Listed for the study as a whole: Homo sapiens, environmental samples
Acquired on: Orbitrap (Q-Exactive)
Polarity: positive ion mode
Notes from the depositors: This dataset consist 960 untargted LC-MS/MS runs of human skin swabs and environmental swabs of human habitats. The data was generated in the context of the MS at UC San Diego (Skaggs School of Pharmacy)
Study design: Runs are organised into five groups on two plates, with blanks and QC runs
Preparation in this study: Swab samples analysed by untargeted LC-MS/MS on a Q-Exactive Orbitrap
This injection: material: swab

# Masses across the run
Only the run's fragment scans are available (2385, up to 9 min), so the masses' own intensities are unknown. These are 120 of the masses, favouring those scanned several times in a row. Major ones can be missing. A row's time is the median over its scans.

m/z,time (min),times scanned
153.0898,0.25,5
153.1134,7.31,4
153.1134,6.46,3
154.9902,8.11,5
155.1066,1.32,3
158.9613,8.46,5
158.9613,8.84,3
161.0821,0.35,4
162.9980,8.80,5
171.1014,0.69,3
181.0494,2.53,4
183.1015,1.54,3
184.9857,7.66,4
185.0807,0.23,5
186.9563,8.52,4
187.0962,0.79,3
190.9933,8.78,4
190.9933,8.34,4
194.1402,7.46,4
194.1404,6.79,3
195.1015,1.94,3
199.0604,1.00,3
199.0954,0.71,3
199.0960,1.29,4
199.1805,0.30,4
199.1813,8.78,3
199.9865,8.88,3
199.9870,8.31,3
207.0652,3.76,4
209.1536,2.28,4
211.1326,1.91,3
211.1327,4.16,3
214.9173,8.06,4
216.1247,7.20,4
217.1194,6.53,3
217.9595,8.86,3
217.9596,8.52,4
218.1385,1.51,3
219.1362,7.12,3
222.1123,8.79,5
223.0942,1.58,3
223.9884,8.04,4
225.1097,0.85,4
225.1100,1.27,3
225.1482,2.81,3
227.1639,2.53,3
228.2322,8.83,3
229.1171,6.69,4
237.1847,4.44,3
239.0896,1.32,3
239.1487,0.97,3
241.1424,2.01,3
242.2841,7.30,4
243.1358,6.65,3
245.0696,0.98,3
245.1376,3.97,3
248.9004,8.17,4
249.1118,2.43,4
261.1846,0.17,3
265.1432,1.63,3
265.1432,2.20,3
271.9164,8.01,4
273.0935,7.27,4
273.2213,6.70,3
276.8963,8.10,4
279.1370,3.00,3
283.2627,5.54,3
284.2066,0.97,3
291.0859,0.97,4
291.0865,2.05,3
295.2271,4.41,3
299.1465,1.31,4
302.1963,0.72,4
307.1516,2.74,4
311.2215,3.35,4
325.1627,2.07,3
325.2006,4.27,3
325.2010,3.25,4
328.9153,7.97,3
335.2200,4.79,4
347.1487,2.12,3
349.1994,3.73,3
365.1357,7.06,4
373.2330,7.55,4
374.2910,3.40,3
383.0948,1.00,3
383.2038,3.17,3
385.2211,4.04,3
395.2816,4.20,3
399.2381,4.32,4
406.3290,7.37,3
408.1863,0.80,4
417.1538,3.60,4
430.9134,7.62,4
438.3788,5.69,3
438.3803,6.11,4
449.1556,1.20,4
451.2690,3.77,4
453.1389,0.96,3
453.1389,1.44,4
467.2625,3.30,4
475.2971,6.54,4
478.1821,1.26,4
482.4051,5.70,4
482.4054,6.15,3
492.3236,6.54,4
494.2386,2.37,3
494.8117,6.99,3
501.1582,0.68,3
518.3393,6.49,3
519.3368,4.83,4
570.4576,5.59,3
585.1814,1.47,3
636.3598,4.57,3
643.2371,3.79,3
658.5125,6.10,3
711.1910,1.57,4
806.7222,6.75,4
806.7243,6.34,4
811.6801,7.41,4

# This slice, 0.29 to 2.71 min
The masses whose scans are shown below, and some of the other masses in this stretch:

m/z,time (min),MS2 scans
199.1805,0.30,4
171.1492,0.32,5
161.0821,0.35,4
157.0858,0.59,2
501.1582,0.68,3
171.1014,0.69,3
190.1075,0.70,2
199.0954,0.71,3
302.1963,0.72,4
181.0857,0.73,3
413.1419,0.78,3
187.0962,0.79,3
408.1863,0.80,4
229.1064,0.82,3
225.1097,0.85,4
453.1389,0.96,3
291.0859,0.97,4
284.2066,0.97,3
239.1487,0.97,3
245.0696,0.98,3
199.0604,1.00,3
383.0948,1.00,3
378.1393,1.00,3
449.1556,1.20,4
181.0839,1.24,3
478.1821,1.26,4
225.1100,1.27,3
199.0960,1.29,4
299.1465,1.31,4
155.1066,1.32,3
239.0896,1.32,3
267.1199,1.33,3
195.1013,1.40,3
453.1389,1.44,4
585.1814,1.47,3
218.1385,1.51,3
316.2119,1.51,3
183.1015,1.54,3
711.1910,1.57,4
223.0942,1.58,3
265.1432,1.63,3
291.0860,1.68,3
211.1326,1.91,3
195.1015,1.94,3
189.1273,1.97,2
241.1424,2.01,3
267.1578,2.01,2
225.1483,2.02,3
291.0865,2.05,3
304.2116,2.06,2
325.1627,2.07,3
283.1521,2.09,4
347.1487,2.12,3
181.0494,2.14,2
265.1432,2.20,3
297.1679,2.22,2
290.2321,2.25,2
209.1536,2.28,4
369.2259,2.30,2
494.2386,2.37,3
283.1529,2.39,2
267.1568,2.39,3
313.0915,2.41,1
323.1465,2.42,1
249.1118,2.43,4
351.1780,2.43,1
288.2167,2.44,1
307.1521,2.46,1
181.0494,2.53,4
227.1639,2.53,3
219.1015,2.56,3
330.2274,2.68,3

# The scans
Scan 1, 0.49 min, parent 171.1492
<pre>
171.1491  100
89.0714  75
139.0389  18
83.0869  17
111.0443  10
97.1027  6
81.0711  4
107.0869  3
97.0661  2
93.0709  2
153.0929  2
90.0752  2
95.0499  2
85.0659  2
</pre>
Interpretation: Ion C9H19N2O+, likely [M+H]+ of C9H18N2O; structure open. Estimated probability 0.91.
Candidates for C9H18N2O [M+H]+, with the chance of each:
- 3-Cyclohexyl-1,1-dimethylurea, CN(C)C(=O)NC1CCCCC1, p=25%
- 1-Cyclohexyl-3-ethylurea, CCNC(=O)NC1CCCCC1, p=5%
- none of these, p=70%
Peaks:
- m/z 89.0714 C3H9N2O+ (C6H10 lost)
- m/z 171.1491 C9H19N2O+ precursor

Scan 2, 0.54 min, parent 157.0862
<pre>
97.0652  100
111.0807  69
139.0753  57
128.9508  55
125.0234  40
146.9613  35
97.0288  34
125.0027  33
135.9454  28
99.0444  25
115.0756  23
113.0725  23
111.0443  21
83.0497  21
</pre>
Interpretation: Ion C8H13O3+, likely [M+H]+ of C8H12O3; structure open. Estimated probability 0.91.
Peaks:
- m/z 83.0497 C5H7O+ (C3H6O2 lost)
- m/z 97.0288 C5H5O2+ (C3H8O lost)
- m/z 97.0652 C6H9O+ (C2H4O2 lost)
- m/z 99.0444 C5H7O2+ (C3H6O lost)
- m/z 111.0443 C6H7O2+ (C2H6O lost)
- m/z 111.0807 C7H11O+ (CH2O2 lost)
- m/z 115.0756 C6H11O2+ (C2H2O lost)
- m/z 139.0753 C8H11O2+ (H2O lost)

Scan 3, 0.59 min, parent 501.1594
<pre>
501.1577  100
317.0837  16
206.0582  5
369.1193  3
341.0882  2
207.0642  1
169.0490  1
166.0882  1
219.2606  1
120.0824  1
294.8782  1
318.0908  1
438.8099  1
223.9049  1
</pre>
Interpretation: Ion C20H30NaO13+, likely [M+Na]+ of C20H30O13; structure open. Estimated probability 0.93.
Peaks:
- m/z 169.0490 C8H9O4+
- m/z 206.0582 C11H10O4+•
- m/z 317.0837 C11H18NaO9+
- m/z 341.0882 C15H17O9+
- m/z 369.1193 C17H21O9+
- m/z 501.1577 C20H30NaO13+ precursor

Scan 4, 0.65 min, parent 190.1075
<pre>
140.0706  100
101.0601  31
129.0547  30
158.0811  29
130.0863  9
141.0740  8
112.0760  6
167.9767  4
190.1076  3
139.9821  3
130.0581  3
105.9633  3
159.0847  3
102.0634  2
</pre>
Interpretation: The ion is C8H16NO4+. Estimated probability 1.00.
Peaks:
- m/z 101.0601 C5H9O2+ (C3H7NO2 lost)
- m/z 112.0760 C6H10NO+ (C2H6O3 lost)
- m/z 129.0547 C6H9O3+ (C2H7NO lost)
- m/z 130.0863 C6H12NO2+ (C2H4O2 lost)
- m/z 140.0706 C7H10NO2+
- m/z 158.0811 C7H12NO3+ (CH4O lost)
- m/z 190.1076 C8H16NO4+ precursor

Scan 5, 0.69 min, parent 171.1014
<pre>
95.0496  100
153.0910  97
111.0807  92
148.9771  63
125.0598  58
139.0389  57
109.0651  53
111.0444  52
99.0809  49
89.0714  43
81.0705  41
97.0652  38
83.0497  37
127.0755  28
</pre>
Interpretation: The ion is C9H15O3+. Estimated probability 1.00.
Peaks:
- m/z 81.0705 C6H9+ (C3H6O3 lost)
- m/z 83.0497 C5H7O+ (C4H8O2 lost)
- m/z 95.0496 C6H7O+ (C3H8O2 lost)
- m/z 97.0652 C6H9O+ (C3H6O2 lost)
- m/z 99.0809 C6H11O+ (C3H4O2 lost)
- m/z 109.0651 C7H9O+ (C2H6O2 lost)
- m/z 111.0444 C6H7O2+ (C3H8O lost)
- m/z 111.0807 C7H11O+ (C2H4O2 lost)
- m/z 125.0598 C7H9O2+ (C2H6O lost)
- m/z 127.0755 C7H11O2+ (C2H4O lost)
- m/z 153.0910 C9H13O2+ (H2O lost)

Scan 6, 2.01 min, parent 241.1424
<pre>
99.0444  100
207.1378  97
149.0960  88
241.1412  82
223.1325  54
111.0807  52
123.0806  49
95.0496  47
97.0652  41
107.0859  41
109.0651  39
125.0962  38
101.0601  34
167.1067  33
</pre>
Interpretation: Precursor loses H2O to 223.1325. Fragments with one fitting formula: 111.0807 C7H11O+, 109.0651 C7H9O+, 107.0859 C8H11+, 101.0601 C5H9O2+, 99.0444 C5H7O2+, 97.0652 C6H9O+, 95.0496 C6H7O+.

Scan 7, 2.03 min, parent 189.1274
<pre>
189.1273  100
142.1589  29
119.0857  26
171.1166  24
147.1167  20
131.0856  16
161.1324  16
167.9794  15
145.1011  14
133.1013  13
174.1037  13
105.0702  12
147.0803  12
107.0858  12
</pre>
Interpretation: The ion is C13H17O+. Estimated probability 1.00.
Peaks:
- m/z 105.0702 C8H9+ (C5H8O lost)
- m/z 107.0858 C8H11+ (C5H6O lost)
- m/z 119.0857 C9H11+ (C4H6O lost)
- m/z 131.0856 C10H11+ (C3H6O lost)
- m/z 145.1011 C11H13+ (C2H4O lost)
- m/z 147.0803 C10H11O+ (C3H6 lost)
- m/z 147.1167 C11H15+ (C2H2O lost)
- m/z 161.1324 C12H17+ (CO lost)
- m/z 171.1166 C13H15+ (H2O lost)
- m/z 174.1037 C12H14O+•
- m/z 189.1273 C13H17O+ precursor

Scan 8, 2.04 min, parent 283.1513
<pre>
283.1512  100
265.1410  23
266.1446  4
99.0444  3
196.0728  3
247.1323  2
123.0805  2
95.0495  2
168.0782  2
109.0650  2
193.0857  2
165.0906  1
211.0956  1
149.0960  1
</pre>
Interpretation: Ion C13H24NaO5+, likely [M+Na]+ of C13H24O5; structure open. Estimated probability 0.84.
Peaks:
- m/z 95.0495 C6H7O+
- m/z 99.0444 C5H7O2+
- m/z 109.0650 C7H9O+
- m/z 165.0906 C10H13O2+
- m/z 265.1410 C13H22NaO4+ (H2O lost)
- m/z 283.1512 C13H24NaO5+ precursor

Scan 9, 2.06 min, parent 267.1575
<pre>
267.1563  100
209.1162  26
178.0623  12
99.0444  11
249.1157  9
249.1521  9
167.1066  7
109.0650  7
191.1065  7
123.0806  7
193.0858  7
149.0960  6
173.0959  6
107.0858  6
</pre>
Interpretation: Fragments with one fitting formula: 109.0650 C7H9O+, 107.0858 C8H11+, 99.0444 C5H7O2+.

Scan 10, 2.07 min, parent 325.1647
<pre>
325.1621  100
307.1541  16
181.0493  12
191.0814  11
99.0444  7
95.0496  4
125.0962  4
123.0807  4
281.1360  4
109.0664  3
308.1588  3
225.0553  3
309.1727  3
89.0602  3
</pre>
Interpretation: Precursor loses H2O to 307.1541. Fragments with one fitting formula: 99.0444 C5H7O2+, 95.0496 C6H7O+, 89.0602 C4H9O2+. Often a marker: 89.0602 (polyethylene glycol unit); isomers are possible.

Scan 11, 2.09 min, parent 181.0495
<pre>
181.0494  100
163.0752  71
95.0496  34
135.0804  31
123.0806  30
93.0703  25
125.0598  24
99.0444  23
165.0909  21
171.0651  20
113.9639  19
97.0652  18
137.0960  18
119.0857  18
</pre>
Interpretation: The ion is C9H9O4+.

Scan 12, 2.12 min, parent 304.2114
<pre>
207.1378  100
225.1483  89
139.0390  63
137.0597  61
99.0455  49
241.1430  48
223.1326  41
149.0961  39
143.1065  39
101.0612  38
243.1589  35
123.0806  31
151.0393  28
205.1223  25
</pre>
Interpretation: Ion C15H30NO5+, likely [M+NH4]+ of C15H26O5; structure open. This scan alone may not settle the call. Estimated probability 0.72.
Peaks:
- m/z 137.0597 C8H9O2+
- m/z 139.0390 C7H7O3+
- m/z 143.1065 C8H15O2+
- m/z 151.0393 C8H7O3+
- m/z 205.1223 C13H17O2+
- m/z 207.1378 C13H19O2+
- m/z 223.1326 C13H19O3+
- m/z 225.1483 C13H21O3+
- m/z 241.1430 C13H21O4+
- m/z 243.1589 C13H23O4+ (C2H7NO lost)

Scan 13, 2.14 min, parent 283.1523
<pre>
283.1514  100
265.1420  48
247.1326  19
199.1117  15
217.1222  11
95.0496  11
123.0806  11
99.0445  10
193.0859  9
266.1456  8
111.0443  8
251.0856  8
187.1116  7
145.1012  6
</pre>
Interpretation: Precursor loses H2O to 265.1420, 2 H2O to 247.1326. Fragments with one fitting formula: 145.1012 C11H13+, 99.0445 C5H7O2+.

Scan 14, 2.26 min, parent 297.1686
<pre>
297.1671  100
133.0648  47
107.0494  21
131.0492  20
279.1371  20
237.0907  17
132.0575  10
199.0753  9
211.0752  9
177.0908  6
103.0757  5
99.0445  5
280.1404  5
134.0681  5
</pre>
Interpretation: Fragments with one fitting formula: 107.0494 C7H7O+, 103.0757 C5H11O2+, 99.0445 C5H7O2+. Ranked ion formulas (unconfirmed): C16H25O5+ 0.27.

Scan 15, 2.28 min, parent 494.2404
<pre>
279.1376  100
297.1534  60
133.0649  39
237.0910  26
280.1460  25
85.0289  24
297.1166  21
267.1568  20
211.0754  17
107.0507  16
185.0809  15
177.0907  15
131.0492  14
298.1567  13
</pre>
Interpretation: Ion C25H36NO9+, likely [M+NH4]+ of C25H32O9; structure open. Estimated probability 0.95.
Peaks:
- m/z 85.0289 C4H5O2+
- m/z 131.0492 C9H7O+
- m/z 133.0649 C9H9O+
- m/z 177.0907 C11H13O2+
- m/z 185.0809 C9H13O4+
- m/z 211.0754 C14H11O2+
- m/z 237.0910 C16H13O2+
- m/z 280.1460 C19H20O2+•
- m/z 297.1534 C12H25O8+

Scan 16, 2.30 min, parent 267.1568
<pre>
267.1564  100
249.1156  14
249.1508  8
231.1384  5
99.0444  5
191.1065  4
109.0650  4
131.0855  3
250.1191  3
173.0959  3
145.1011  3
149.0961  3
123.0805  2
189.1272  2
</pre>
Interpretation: Ion formula probably C13H24NaO4+. This spectrum alone may not be enough to confirm it. Estimated probability 0.72.
Candidates for C13H24O4 [M+Na]+, with the chance of each:
- Brassylic acid, O=C(O)CCCCCCCCCCCC(=O)O, p=23%
- CC(C)C(O)C1(C)CCC(C(=O)O)C(C)(C)O1, p=3%
- none of these, p=74%
Peaks:
- m/z 99.0444 C5H7O2+
- m/z 109.0650 C7H9O+
- m/z 131.0855 C10H11+
- m/z 145.1011 C11H13+
- m/z 189.1272 C13H17O+
- m/z 267.1564 C13H24NaO4+ precursor

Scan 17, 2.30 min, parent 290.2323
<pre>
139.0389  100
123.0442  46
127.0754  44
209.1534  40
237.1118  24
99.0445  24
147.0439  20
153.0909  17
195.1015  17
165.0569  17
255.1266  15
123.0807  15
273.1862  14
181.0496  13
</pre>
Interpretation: Ion formula probably C15H32NO4+. This scan alone may not settle the call.

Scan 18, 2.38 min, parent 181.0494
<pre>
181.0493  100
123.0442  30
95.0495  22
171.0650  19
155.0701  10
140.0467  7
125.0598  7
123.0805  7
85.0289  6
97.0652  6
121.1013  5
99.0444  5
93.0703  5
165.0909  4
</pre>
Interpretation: [M+H-H2O]+ of C9H10O5; probably Syringic acid, COc1cc(C(=O)O)cc(OC)c1O or a near isomer. Estimated probability 0.83.
Candidates for C9H10O5 [M+H-H2O]+, with the chance of each:
- Syringic acid, COc1cc(C(=O)O)cc(OC)c1O, p=41%
- none of these, p=59%
Peaks:
- m/z 85.0289 C4H5O2+ (C5H4O2 lost)
- m/z 93.0703 C7H9+ (C2O4 lost)
- m/z 95.0495 C6H7O+ (C3H2O3 lost)
- m/z 97.0652 C6H9O+ (C3O3 lost)
- m/z 99.0444 C5H7O2+ (C4H2O2 lost)
- m/z 123.0442 C7H7O2+ (C2H2O2 lost)
- m/z 125.0598 C7H9O2+ (C2O2 lost)
- m/z 140.0467 C7H8O3+•
- m/z 181.0493 C9H9O4+ precursor

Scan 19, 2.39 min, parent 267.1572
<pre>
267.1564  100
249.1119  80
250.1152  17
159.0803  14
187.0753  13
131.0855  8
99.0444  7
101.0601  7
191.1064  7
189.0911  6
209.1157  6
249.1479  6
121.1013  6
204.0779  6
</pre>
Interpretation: Fragments with one fitting formula: 131.0855 C10H11+, 101.0601 C5H9O2+, 99.0444 C5H7O2+.

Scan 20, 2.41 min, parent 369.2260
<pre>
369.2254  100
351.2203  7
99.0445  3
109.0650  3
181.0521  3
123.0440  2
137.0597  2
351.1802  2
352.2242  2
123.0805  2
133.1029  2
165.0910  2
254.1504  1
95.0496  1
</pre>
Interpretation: Ion formula probably C20H33O6+. This scan alone may not settle the call.

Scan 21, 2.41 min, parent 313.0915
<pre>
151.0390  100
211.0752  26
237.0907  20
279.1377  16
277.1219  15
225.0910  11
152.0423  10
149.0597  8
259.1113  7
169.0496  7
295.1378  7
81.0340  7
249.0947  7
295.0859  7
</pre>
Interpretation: Ion formula probably C14H17O8+. Estimated probability 0.88.
Peaks:
- m/z 81.0340 C5H5O+
- m/z 149.0597 C9H9O2+
- m/z 151.0390 C8H7O3+
- m/z 169.0496 C8H9O4+

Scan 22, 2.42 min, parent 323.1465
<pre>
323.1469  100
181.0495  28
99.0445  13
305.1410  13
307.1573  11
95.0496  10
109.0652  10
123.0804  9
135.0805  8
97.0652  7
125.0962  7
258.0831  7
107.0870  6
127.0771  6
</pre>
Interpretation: Ion C15H24NaO6+, likely [M+Na]+ of C15H24O6; structure open. This scan alone may not settle the call. Estimated probability 0.71.
Peaks:
- m/z 95.0496 C6H7O+
- m/z 97.0652 C6H9O+
- m/z 99.0445 C5H7O2+
- m/z 109.0652 C7H9O+
- m/z 181.0495 C9H9O4+
- m/z 323.1469 C15H24NaO6+ precursor

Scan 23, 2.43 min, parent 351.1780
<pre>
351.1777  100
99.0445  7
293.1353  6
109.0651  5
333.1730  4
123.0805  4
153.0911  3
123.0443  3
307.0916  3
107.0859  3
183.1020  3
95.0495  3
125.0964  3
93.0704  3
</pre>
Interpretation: Fragments with one fitting formula: 123.0443 C7H7O2+, 109.0651 C7H9O+, 107.0859 C8H11+, 99.0445 C5H7O2+, 95.0495 C6H7O+, 93.0704 C7H9+.

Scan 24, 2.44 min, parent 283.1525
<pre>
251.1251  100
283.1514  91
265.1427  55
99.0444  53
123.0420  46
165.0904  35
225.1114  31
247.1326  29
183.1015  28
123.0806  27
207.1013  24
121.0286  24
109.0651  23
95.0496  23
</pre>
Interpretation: Precursor loses H2O to 265.1427, 2 H2O to 247.1326. Fragments with one fitting formula: 109.0651 C7H9O+, 99.0444 C5H7O2+, 95.0496 C6H7O+.

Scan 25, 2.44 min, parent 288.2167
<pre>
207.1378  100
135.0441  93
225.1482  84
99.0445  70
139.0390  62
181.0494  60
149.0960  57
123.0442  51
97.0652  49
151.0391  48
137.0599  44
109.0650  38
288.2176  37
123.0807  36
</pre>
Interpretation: Ion C15H30NO4+, likely [M+NH4]+ of C15H26O4; structure open. Estimated probability 0.81.
Peaks:
- m/z 97.0652 C6H9O+
- m/z 99.0445 C5H7O2+
- m/z 109.0650 C7H9O+
- m/z 123.0442 C7H7O2+
- m/z 135.0441 C8H7O2+
- m/z 137.0599 C8H9O2+
- m/z 139.0390 C7H7O3+
- m/z 207.1378 C13H19O2+
- m/z 225.1482 C13H21O3+
- m/z 288.2176 C15H30NO4+ precursor

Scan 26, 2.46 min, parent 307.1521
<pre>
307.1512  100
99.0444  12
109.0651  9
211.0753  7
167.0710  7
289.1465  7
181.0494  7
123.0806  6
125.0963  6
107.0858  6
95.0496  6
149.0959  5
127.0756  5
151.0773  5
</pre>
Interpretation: Ion C15H24NaO5+, likely [M+Na]+ of C15H24O5; structure open. Estimated probability 0.86.
Peaks:
- m/z 95.0496 C6H7O+
- m/z 99.0444 C5H7O2+
- m/z 107.0858 C8H11+
- m/z 109.0651 C7H9O+
- m/z 127.0756 C7H11O2+
- m/z 167.0710 C9H11O3+
- m/z 181.0494 C9H9O4+
- m/z 307.1512 C15H24NaO5+ precursor

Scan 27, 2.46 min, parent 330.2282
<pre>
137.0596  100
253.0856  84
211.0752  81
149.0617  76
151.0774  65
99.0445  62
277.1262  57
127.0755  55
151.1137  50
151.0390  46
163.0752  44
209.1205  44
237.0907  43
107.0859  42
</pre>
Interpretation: Ion formula probably C17H32NO5+. This scan alone may not settle the call. Some main peaks are unassigned, so the spectrum may be mixed.

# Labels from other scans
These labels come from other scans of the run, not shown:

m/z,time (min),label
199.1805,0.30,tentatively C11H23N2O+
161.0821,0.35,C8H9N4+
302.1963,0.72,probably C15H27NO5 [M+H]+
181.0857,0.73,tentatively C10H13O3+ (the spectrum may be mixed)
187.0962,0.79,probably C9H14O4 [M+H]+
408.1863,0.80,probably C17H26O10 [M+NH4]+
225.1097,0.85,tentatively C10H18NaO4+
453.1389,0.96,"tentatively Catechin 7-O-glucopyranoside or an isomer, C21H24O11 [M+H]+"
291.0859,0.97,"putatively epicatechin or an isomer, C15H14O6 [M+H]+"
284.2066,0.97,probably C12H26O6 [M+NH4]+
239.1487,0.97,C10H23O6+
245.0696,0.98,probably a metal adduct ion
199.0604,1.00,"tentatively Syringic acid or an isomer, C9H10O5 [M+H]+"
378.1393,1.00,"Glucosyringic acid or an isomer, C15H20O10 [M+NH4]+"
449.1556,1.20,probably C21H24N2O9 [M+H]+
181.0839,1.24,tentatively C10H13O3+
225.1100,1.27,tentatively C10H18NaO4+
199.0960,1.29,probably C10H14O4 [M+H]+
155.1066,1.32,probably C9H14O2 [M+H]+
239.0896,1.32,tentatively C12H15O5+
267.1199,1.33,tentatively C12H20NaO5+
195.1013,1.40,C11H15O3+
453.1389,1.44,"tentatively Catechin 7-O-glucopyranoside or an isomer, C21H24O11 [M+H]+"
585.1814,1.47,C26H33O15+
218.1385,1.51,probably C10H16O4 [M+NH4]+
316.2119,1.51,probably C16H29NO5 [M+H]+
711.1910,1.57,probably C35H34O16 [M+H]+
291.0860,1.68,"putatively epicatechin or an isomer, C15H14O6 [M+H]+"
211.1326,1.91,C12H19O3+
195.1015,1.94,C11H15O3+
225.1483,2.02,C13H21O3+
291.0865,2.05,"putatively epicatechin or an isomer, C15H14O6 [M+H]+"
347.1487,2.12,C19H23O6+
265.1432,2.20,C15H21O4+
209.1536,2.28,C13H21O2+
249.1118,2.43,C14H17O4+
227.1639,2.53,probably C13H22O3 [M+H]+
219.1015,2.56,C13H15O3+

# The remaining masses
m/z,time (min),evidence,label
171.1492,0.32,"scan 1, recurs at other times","probably C9H18N2O [M+H]+ (perhaps background, or a peak's tail)"
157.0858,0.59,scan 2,probably C8H12O3 [M+H]+
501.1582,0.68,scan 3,probably C20H30O13 [M+Na]+
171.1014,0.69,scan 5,C9H15O3+
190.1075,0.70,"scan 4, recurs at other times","C8H16NO4+ (perhaps background, or a peak's tail)"
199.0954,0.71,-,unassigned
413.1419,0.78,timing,probably [M+Na]+ of the molecule that gives 408.1863 (C17H26O10)
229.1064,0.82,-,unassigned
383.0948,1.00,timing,probably [M+Na]+ of the molecule that gives 378.1393 (Glucosyringic acid or an isomer)
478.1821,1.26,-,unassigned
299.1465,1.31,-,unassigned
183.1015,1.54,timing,probably [M+H-H2O]+ of the molecule that gives 218.1385 (C10H16O4)
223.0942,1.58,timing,probably [M+Na]+ of the molecule that gives 218.1385 (C10H16O4)
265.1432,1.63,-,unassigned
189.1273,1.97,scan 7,C13H17O+
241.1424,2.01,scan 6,unassigned
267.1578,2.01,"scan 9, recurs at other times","unassigned (perhaps background, or a peak's tail)"
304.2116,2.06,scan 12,probably C15H26O5 [M+NH4]+
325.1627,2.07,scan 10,unassigned
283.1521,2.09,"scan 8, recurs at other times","probably C13H24O5 [M+Na]+ (perhaps background, or a peak's tail)"
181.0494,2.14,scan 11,probably C9H9O4+
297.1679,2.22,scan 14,unassigned
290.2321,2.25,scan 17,tentatively C15H32NO4+
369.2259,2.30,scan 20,tentatively C20H33O6+
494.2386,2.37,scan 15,probably C25H32O9 [M+NH4]+
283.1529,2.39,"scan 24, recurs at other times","unassigned (perhaps background, or a peak's tail)"
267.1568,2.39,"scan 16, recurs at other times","tentatively C13H24NaO4+ (perhaps background, or a peak's tail)"
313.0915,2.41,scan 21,tentatively C14H17O8+
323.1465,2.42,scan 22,probably C15H24O6 [M+Na]+
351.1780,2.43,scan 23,unassigned
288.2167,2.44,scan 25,probably C15H26O4 [M+NH4]+
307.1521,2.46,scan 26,probably C15H24O5 [M+Na]+
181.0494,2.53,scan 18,"likely Syringic acid or an isomer, C9H10O5 [M+H-H2O]+"
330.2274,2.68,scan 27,tentatively C17H32NO5+ (the spectrum may be mixed)

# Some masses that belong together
- At 0.80 min, 2 masses probably come from one molecule, C17H26O10: 408.1863 [M+NH4]+ and 413.1419 [M+Na]+.
- At 1.00 min, 2 masses probably come from one molecule, Glucosyringic acid or an isomer (C15H20O10): 378.1393 [M+NH4]+ and 383.0948 [M+Na]+.
- At 1.51 min, 3 masses probably come from one molecule, C10H16O4: 218.1385 [M+NH4]+, 223.0942 [M+Na]+ and 183.1015 [M+H-H2O]+.